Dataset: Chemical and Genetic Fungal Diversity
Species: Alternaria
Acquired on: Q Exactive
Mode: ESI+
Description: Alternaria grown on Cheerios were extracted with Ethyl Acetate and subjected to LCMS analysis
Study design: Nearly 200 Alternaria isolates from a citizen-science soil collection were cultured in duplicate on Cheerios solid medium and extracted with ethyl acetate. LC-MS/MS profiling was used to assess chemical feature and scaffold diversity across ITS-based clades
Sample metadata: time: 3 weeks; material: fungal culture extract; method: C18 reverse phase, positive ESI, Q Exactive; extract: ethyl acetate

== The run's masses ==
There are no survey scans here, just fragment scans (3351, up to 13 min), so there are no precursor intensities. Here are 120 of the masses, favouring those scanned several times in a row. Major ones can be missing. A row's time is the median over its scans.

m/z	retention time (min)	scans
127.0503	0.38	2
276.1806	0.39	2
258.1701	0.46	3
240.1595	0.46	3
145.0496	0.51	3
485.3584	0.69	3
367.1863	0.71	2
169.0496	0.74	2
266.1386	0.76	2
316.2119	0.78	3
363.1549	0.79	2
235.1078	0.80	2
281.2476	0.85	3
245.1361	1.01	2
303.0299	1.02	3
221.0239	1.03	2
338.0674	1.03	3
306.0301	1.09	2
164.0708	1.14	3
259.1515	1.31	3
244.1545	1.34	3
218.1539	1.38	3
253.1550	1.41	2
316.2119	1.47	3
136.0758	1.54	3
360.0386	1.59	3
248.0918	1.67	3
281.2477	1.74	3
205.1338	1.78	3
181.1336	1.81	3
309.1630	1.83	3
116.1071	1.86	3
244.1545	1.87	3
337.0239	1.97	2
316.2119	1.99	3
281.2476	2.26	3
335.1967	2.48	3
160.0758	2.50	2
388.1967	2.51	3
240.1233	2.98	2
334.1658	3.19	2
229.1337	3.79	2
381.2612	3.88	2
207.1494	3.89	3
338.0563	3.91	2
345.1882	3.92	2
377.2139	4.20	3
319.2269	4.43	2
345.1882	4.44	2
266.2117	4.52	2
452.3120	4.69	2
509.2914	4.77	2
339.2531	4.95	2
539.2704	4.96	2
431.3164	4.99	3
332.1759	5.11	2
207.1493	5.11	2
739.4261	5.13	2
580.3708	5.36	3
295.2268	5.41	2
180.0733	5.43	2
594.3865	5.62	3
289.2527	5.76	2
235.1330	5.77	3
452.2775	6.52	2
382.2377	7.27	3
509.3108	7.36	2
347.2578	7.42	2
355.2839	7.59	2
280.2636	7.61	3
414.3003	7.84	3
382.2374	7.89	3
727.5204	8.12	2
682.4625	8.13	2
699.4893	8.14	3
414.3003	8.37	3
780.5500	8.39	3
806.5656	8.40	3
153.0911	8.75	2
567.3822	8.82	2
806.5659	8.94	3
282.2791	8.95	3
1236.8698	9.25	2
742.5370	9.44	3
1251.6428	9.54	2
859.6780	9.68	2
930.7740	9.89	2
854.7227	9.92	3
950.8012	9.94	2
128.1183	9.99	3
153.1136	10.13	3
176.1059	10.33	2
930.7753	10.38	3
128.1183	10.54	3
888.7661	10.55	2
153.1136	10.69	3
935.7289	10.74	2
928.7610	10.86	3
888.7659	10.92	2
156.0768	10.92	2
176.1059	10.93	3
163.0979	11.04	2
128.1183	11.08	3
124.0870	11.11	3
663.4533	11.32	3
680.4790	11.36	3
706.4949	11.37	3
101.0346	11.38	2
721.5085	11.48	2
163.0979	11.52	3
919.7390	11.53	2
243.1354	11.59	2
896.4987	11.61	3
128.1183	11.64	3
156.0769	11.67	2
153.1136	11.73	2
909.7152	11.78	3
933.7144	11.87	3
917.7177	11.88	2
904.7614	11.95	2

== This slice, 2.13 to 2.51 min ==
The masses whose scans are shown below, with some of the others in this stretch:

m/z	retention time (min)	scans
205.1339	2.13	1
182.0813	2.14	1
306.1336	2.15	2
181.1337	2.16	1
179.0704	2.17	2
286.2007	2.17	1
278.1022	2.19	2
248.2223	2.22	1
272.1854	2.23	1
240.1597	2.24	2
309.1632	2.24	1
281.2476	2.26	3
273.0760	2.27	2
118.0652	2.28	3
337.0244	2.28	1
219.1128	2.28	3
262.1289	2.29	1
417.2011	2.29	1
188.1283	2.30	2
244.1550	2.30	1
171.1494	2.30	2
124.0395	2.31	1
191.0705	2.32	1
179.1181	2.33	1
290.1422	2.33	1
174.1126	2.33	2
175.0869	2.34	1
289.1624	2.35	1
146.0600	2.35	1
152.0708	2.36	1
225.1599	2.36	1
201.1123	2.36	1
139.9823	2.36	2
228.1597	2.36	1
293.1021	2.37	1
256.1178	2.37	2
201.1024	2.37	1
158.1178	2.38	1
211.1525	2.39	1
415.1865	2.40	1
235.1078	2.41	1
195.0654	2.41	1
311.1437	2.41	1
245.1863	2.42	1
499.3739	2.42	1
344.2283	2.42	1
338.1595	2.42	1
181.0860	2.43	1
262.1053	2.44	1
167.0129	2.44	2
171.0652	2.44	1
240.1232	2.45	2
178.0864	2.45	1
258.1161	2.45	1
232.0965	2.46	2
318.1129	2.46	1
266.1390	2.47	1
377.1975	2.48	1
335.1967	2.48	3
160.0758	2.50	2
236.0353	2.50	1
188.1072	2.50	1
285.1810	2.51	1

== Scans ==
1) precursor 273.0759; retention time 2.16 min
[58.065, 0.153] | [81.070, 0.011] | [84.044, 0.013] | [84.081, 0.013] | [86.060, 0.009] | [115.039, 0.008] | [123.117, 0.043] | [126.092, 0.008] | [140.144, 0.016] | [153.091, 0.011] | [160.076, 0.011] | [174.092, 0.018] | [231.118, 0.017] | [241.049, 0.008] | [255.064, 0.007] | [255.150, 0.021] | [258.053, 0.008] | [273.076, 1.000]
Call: Best ion formula, uncertain: C15H13O5+.

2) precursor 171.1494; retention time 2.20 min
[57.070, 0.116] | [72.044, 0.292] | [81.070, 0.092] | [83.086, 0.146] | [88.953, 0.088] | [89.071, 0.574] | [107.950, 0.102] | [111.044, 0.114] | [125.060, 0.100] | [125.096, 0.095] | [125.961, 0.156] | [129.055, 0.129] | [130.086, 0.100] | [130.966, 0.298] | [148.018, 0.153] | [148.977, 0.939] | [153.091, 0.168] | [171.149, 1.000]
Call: Best ion formula, uncertain: C9H19N2O+.

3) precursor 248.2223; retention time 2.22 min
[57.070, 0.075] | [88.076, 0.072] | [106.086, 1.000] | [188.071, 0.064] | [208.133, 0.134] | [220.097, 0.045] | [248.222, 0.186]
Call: Candidate ion formulas, none certain: C13H30NO3+ 0.53. Assuming C13H30NO3+: fragments: 106.086 C4H12NO2+, 88.076 C4H10NO+, 57.070 C4H9+.

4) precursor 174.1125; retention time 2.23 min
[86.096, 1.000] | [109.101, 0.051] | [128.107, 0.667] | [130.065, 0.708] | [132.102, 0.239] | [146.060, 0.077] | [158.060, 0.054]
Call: [M+H]+ of C8H15NO3; a weak lead is N-acetyl-l-leucine, CC(=O)NC(CC(C)C)C(=O)O or something close to it. Confidence 0.61. Class: Carboxylic acids and derivatives.
Peaks: 132.102 = C6H14NO2+ loss of C2H2O; 128.107 = C7H14NO+ loss of CH2O2; 86.096 = C5H12N+ loss of C3H4O3

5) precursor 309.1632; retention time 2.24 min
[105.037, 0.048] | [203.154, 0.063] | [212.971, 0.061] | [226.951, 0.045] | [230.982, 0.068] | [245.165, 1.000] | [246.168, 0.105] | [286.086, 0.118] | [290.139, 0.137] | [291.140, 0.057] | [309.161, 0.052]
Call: Best ion formula, uncertain: C16H25N2O2S+. Confidence 0.51.
Peaks: 309.161 = C16H25N2O2S+ precursor; 245.165 = C15H21N2O+ loss of CH4OS; 203.154 = C13H19N2+; 105.037 = C4H9OS+

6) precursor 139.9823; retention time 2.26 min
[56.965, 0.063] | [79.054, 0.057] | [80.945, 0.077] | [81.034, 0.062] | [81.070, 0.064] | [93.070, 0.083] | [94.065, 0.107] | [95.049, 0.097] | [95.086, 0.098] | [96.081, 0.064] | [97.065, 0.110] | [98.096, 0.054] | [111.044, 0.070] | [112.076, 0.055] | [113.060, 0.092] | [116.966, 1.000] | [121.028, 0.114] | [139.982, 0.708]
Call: Not annotated.

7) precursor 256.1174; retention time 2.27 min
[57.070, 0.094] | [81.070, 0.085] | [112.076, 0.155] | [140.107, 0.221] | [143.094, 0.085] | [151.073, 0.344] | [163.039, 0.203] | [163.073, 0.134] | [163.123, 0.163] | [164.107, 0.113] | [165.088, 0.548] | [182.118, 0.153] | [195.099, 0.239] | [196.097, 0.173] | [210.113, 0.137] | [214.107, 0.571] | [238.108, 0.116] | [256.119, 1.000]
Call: Composition C12H18NO5+; not identified further. This scan alone may not settle the call. Confidence 0.95.
Peaks: 256.119 = C12H18NO5+ precursor; 238.108 = C12H16NO4+ loss of H2O; 214.107 = C10H16NO4+ loss of C2H2O; 210.113 = C11H16NO3+ loss of CH2O2; 196.097 = C10H14NO3+ loss of C2H4O2; 182.118 = C10H16NO2+ loss of C2H2O3; 164.107 = C10H14NO+ loss of C2H4O4; 163.039 = C9H7O3+; 140.107 = C8H14NO+; 112.076 = C6H10NO+; 81.070 = C6H9+; 57.070 = C4H9+

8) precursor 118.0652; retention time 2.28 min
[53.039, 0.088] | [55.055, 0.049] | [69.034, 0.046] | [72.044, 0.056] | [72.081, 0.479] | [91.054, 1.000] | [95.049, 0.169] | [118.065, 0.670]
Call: Best ion formula, uncertain: C8H8N+. Confidence 0.75. Class: Benzene and substituted derivatives.
Peaks: 118.065 = C8H8N+ precursor; 91.054 = C7H7+ loss of HCN; 53.039 = C4H5+ loss of C4H3N

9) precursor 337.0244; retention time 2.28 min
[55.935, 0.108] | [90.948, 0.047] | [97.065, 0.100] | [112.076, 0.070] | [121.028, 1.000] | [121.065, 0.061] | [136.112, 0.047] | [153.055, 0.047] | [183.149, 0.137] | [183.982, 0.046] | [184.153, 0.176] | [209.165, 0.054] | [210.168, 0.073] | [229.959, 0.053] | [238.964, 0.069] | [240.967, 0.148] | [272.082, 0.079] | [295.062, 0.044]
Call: Fragments with one fitting formula: 121.065 C8H9O+, 112.076 C6H10NO+, 97.065 C6H9O+.

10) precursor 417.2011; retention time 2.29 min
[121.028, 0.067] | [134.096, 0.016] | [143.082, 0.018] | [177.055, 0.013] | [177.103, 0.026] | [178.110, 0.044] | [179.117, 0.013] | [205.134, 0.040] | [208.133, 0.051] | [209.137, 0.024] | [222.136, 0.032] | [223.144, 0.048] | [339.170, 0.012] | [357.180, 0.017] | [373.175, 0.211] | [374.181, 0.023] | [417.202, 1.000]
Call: Fragments with one fitting formula: 143.082 C6H11N2O2+, 134.096 C9H12N+.

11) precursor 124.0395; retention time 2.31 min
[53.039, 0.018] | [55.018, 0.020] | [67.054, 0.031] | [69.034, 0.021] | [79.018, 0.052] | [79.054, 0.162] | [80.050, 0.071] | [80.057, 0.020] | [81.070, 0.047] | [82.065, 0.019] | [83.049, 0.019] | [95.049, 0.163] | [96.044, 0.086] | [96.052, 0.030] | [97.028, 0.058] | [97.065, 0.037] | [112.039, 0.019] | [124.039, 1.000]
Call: Composition C6H6NO2+; not identified further. This scan alone may not settle the call.

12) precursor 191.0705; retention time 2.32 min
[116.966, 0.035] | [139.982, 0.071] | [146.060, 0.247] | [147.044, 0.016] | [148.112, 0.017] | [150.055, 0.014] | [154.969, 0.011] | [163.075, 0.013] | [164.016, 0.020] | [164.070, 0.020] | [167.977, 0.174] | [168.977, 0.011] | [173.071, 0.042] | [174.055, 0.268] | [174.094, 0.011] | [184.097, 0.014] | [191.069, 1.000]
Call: Composition C11H11O3+; not identified further. This scan alone may not settle the call.

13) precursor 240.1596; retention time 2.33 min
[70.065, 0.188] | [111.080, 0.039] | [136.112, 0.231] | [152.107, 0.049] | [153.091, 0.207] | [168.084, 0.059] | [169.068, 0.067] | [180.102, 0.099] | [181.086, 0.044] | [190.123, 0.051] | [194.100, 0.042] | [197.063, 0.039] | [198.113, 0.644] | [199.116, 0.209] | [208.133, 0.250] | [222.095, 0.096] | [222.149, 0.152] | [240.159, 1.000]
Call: Best ion formula, uncertain: C13H22NO3+. Confidence 0.77.
Peaks: 240.159 = C13H22NO3+ precursor; 222.149 = C13H20NO2+ loss of H2O; 208.133 = C12H18NO2+ loss of CH4O; 198.113 = C10H16NO3+ loss of C3H6; 190.123 = C12H16NO+; 181.086 = C10H13O3+ loss of C3H9N; 180.102 = C10H14NO2+ loss of C3H8O; 153.091 = C9H13O2+ loss of C4H9NO; 152.107 = C9H14NO+ loss of C4H8O2; 136.112 = C9H14N+; 111.080 = C7H11O+; 70.065 = C4H8N+

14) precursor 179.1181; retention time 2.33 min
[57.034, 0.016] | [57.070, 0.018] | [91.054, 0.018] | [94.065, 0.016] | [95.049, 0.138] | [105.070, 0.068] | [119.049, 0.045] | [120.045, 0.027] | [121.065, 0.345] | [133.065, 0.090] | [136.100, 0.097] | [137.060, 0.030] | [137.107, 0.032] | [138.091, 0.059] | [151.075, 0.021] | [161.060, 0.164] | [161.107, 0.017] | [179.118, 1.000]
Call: Composition C10H15N2O+; not identified further. Confidence 1.00.
Peaks: 179.118 = C10H15N2O+ precursor; 161.107 = C10H13N2+ loss of H2O; 138.091 = C8H12NO+ loss of C2H3N; 137.107 = C8H13N2+ loss of C2H2O; 136.100 = C8H12N2+•; 133.065 = C9H9O+ loss of CH6N2; 121.065 = C8H9O+ loss of C2H6N2; 120.045 = C7H6NO+ loss of C3H9N; 119.049 = C8H7O+ loss of C2H8N2; 105.070 = C8H9+ loss of C2H6N2O; 95.049 = C6H7O+ loss of C4H8N2; 94.065 = C6H8N+ loss of C4H7NO; 91.054 = C7H7+ loss of C3H8N2O; 57.070 = C4H9+; 57.034 = C3H5O+

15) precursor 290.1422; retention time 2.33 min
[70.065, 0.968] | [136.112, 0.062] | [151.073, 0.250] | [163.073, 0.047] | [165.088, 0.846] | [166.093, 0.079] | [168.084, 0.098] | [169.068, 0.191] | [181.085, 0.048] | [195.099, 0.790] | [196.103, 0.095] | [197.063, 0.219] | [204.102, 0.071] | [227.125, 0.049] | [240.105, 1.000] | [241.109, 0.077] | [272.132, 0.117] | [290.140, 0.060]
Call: Best ion formula, uncertain: C16H21ClN3+. This spectrum alone may not be enough to confirm it. Some main peaks are unassigned, so the spectrum may be mixed.

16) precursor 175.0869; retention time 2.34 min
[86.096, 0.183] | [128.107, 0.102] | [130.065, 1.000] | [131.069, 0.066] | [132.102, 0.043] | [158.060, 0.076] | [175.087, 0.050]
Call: [M+H]+ of C10H10N2O; best candidate, uncertain: indole-3-acetamide, NC(=O)Cc1c[nH]c2ccccc12. Confidence 0.65. Class: Indoles and derivatives.
Peaks: 175.087 = C10H11N2O+ precursor; 158.060 = C10H8NO+ loss of NH3; 130.065 = C9H8N+ loss of CH3NO
Chance of each structure for C10H10N2O [M+H]+: indole-3-acetamide, NC(=O)Cc1c[nH]c2ccccc12 65%; N-(1H-indol-3-ylmethyl)formamide, O=CNCc1c[nH]c2ccccc12 6%; none of these 29%

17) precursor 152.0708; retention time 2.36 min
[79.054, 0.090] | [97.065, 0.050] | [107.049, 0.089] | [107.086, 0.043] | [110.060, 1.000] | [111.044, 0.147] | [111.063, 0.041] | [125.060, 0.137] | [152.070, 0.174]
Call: Composition C8H10NO2+; not identified further. Confidence 1.00.
Peaks: 152.070 = C8H10NO2+ precursor; 125.060 = C7H9O2+ loss of HCN; 111.044 = C6H7O2+ loss of C2H3N; 110.060 = C6H8NO+ loss of C2H2O; 107.049 = C7H7O+ loss of CH3NO; 97.065 = C6H9O+ loss of C2HNO; 79.054 = C6H7+ loss of C2H3NO2

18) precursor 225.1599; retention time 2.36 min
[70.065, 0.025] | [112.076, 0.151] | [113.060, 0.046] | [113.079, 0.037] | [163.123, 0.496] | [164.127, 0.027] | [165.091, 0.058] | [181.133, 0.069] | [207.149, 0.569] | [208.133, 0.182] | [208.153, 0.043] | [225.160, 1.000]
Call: Composition C12H21N2O2+; not identified further. Confidence 0.99.
Peaks: 225.160 = C12H21N2O2+ precursor; 208.133 = C12H18NO2+ loss of NH3; 207.149 = C12H19N2O+ loss of H2O; 181.133 = C10H17N2O+ loss of C2H4O; 165.091 = C10H13O2+ loss of C2H8N2; 163.123 = C10H15N2+ loss of C2H6O2; 113.060 = C6H9O2+; 112.076 = C6H10NO+; 70.065 = C4H8N+

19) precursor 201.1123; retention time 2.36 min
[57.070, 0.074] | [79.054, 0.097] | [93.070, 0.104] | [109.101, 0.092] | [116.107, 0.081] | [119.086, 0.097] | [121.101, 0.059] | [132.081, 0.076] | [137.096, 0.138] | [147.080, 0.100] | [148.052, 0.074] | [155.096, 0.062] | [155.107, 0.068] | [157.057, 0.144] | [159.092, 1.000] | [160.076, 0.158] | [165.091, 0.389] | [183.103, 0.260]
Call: Composition C10H17O4+; not identified further.

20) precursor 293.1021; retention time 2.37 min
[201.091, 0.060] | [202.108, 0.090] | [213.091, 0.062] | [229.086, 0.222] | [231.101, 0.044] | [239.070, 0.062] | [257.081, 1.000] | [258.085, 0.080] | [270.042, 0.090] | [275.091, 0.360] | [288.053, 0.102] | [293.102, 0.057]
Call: C15H16O6, [M+H]+: Altenuene or an isomer (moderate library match). c1(OC)cc(O)c2c(c1)C1=CC(O)C(O)CC1(C)OC2=O. Belongs to Organoheterocyclic compounds / Benzopyrans.
Peaks: 293.102 = C15H17O6+ precursor; 275.091 = C15H15O5+ loss of H2O; 257.081 = C15H13O4+ loss of 2 H2O; 239.070 = C15H11O3+ loss of 3 H2O; 231.101 = C14H15O3+ loss of CH2O3; 229.086 = C14H13O3+ loss of CH2O2 + H2O; 213.091 = C14H13O2+ loss of CH4O4

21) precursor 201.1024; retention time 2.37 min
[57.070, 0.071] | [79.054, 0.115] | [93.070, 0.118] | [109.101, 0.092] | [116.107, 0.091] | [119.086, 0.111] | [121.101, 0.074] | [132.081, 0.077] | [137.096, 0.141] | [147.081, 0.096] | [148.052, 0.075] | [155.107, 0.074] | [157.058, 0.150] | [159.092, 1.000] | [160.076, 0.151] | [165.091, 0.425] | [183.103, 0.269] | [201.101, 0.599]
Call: Composition C12H13N2O+; not identified further. Confidence 0.99.
Peaks: 201.101 = C12H13N2O+ precursor; 160.076 = C10H10NO+ loss of C2H3N; 159.092 = C10H11N2+ loss of C2H2O; 147.081 = C10H11O+ loss of C2H2N2; 132.081 = C9H10N+ loss of C3H3NO; 119.086 = C9H11+ loss of C3H2N2O; 93.070 = C7H9+; 79.054 = C6H7+; 57.070 = C4H9+

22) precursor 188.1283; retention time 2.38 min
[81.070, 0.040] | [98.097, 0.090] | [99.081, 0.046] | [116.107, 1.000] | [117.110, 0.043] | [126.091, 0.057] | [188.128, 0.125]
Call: C9H18NO3+; most likely C9H17NO3 as [M+H]+. No structure assigned. Confidence 0.92.
Peaks: 188.128 = C9H18NO3+ precursor; 126.091 = C7H12NO+ loss of C2H6O2; 116.107 = C6H14NO+ loss of C3H4O2; 99.081 = C6H11O+ loss of C3H7NO2; 98.097 = C6H12N+ loss of C3H6O3; 81.070 = C6H9+

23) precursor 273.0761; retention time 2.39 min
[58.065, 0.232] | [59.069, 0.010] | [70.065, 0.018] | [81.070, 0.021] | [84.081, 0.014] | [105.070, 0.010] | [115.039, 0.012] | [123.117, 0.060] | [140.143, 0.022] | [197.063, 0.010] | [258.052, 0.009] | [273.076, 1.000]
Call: Best ion formula, uncertain: C15H13O5+.

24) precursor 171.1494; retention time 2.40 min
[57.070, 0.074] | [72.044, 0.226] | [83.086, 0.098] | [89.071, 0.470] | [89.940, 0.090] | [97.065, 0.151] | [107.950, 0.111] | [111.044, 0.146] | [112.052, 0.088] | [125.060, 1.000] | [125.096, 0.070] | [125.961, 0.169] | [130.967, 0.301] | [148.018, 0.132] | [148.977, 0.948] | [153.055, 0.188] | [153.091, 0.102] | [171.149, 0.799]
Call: Composition C9H19N2O+; not identified further. This scan alone may not settle the call. Some main peaks are unassigned, so the spectrum may be mixed.

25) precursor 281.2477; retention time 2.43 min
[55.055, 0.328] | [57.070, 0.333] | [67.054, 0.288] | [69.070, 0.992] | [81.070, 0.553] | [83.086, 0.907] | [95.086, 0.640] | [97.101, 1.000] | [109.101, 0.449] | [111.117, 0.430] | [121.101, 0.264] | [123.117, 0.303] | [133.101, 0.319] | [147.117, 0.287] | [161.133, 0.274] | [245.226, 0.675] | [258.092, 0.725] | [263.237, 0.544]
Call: Composition C18H33O2+; not identified further. Confidence 1.00. Class: Fatty Acyls.
Peaks: 263.237 = C18H31O+ loss of H2O; 245.226 = C18H29+ loss of 2 H2O; 147.117 = C11H15+; 133.101 = C10H13+; 123.117 = C9H15+; 121.101 = C9H13+; 111.117 = C8H15+; 109.101 = C8H13+; 97.101 = C7H13+; 95.086 = C7H11+; 83.086 = C6H11+; 81.070 = C6H9+; 69.070 = C5H9+; 67.054 = C5H7+; 57.070 = C4H9+; 55.055 = C4H7+

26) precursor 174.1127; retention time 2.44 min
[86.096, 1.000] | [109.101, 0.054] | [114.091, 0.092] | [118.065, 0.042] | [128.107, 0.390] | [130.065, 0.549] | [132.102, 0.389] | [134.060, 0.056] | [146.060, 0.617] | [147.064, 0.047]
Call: C8H16NO3+; most likely C8H15NO3 as [M+H]+. No structure assigned. Confidence 0.95. Class: Carboxylic acids and derivatives.
Peaks: 132.102 = C6H14NO2+ loss of C2H2O; 128.107 = C7H14NO+ loss of CH2O2; 114.091 = C6H12NO+ loss of C2H4O2; 86.096 = C5H12N+ loss of C3H4O3
Chance of each structure for C8H15NO3 [M+H]+: N-acetyl-l-leucine, CC(=O)NC(CC(C)C)C(=O)O 37%; N-acetyl-d-norleucine, CCCCC(NC(C)=O)C(=O)O 7%; N-Acetyl-allo-isoleucine, CCC(C)C(NC(C)=O)C(=O)O 4%; none of these 52%

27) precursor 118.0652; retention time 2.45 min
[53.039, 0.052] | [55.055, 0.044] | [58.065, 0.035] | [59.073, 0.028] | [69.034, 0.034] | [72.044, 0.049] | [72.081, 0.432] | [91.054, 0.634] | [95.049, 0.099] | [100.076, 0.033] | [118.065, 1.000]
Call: Best ion formula, uncertain: C8H8N+. Confidence 0.75. Class: Benzene and substituted derivatives.
Peaks: 118.065 = C8H8N+ precursor; 91.054 = C7H7+ loss of HCN; 53.039 = C4H5+ loss of C4H3N

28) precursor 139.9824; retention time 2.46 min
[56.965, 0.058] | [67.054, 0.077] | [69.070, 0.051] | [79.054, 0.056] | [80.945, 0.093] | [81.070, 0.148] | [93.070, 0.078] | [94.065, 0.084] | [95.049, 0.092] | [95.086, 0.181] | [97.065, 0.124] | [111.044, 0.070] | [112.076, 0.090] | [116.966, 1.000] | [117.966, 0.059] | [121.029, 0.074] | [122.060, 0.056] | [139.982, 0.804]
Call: No confident match or formula.

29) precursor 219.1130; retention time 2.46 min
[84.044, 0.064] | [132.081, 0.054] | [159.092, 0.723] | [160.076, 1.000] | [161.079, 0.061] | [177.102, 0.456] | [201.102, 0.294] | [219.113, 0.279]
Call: C12H15N2O2+; most likely C12H14N2O2 as [M+H]+. No structure assigned. Confidence 1.00.
Peaks: 219.113 = C12H15N2O2+ precursor; 201.102 = C12H13N2O+ loss of H2O; 177.102 = C10H13N2O+ loss of C2H2O; 160.076 = C10H10NO+ loss of C2H5NO; 159.092 = C10H11N2+ loss of C2H4O2; 132.081 = C9H10N+ loss of C3H5NO2; 84.044 = C4H6NO+
Chance of each structure for C12H14N2O2 [M+H]+: N-Acetylserotonin, CC(=O)NCCc1c[nH]c2ccc(O)cc12 11%; 3a-acetoxyl-1,2,3,3a,8,8a-hexahydropyrrolo-[2,3-b]indol, CC(=O)OC12CCNC1Nc1ccccc12 3%; none of these 86%

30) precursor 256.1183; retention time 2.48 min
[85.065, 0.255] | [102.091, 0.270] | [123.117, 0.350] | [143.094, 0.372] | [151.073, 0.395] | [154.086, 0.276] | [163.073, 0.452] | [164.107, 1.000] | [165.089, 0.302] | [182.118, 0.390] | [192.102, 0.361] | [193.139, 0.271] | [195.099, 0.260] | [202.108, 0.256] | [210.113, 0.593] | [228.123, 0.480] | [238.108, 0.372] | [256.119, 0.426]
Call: C12H18NO5+; most likely C12H17NO5 as [M+H]+. No structure assigned. Confidence 0.82.
Peaks: 256.119 = C12H18NO5+ precursor; 238.108 = C12H16NO4+ loss of H2O; 228.123 = C11H18NO4+ loss of CO; 210.113 = C11H16NO3+ loss of CH2O2; 202.108 = C9H16NO4+ loss of C3H2O; 192.102 = C11H14NO2+ loss of CH2O2 + H2O; 182.118 = C10H16NO2+ loss of C2H2O3; 164.107 = C10H14NO+ loss of C2H4O4; 154.086 = C8H12NO2+; 123.117 = C9H15+; 102.091 = C5H12NO+; 85.065 = C5H9O+

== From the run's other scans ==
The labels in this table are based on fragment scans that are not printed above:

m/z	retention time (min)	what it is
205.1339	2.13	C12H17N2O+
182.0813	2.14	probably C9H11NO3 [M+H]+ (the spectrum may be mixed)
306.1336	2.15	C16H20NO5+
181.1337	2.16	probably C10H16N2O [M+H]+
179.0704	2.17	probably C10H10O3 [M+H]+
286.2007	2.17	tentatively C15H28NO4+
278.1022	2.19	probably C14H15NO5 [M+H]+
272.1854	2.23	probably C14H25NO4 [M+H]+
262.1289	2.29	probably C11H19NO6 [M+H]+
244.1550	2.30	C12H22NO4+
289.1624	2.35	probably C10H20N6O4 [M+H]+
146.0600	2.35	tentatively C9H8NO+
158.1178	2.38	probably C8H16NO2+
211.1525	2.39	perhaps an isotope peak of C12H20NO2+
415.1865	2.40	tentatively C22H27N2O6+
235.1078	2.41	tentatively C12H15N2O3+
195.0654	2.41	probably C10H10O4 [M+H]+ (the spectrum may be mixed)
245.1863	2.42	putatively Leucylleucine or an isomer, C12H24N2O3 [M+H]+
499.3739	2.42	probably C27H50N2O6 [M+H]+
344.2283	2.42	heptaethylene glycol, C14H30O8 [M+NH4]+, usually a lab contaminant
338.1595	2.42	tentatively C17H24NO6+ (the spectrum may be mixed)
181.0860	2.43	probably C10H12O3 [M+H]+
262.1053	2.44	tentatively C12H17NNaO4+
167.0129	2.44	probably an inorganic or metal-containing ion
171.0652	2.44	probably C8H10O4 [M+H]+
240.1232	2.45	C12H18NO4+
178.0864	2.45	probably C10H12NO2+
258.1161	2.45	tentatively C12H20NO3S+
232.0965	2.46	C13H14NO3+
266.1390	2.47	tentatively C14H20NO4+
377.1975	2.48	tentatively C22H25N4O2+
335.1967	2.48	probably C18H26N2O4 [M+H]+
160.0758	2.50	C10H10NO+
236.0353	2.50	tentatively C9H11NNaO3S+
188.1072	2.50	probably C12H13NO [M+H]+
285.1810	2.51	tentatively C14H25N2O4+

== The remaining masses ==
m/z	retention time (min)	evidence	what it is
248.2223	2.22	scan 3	unassigned
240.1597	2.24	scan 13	tentatively C13H22NO3+
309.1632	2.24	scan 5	tentatively C16H25N2O2S+
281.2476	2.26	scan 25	C18H33O2+
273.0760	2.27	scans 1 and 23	tentatively C15H13O5+
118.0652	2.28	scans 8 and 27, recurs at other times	tentatively C8H8N+ (perhaps background, or a peak's tail)
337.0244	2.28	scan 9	unassigned
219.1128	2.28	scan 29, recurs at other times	probably C12H14N2O2 [M+H]+ (perhaps background, or a peak's tail)
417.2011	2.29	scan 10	unassigned
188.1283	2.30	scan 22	probably C9H17NO3 [M+H]+
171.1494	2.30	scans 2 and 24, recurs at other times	tentatively C9H19N2O+ (perhaps background, or a peak's tail)
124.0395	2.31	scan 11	probably C6H6NO2+
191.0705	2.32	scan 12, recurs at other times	probably C11H11O3+ (perhaps background, or a peak's tail)
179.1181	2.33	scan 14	C10H15N2O+
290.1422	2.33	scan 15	tentatively C16H21ClN3+ (the spectrum may be mixed)
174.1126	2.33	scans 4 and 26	tentatively N-acetyl-l-leucine or an isomer, C8H15NO3 [M+H]+
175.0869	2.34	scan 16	tentatively indole-3-acetamide, C10H10N2O [M+H]+
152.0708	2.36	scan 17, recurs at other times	C8H10NO2+ (perhaps background, or a peak's tail)
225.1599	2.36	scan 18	C12H21N2O2+
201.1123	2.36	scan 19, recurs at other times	probably C10H17O4+ (perhaps background, or a peak's tail)
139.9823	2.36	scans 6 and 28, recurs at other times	unassigned (perhaps background, or a peak's tail)
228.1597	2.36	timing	probably [M+H-NH3]+ of the molecule that gives 245.1863 (putatively Leucylleucine or an isomer)
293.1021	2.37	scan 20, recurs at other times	tentatively Altenuene or an isomer, C15H16O6 [M+H]+ (perhaps background, or a peak's tail)
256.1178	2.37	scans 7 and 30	probably C12H17NO5 [M+H]+
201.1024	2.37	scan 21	C12H13N2O+
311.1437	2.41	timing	probably [M+Na]+ of the molecule that gives 289.1624 (C10H20N6O4)
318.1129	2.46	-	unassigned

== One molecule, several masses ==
- At 2.35 min, 2 masses probably come from one molecule, C10H20N6O4: 289.1624 [M+H]+ and 311.1437 [M+Na]+.
- At 2.42 min, 2 masses probably come from one molecule, putatively Leucylleucine or an isomer (C12H24N2O3): 245.1863 [M+H]+ and 228.1597 [M+H-NH3]+.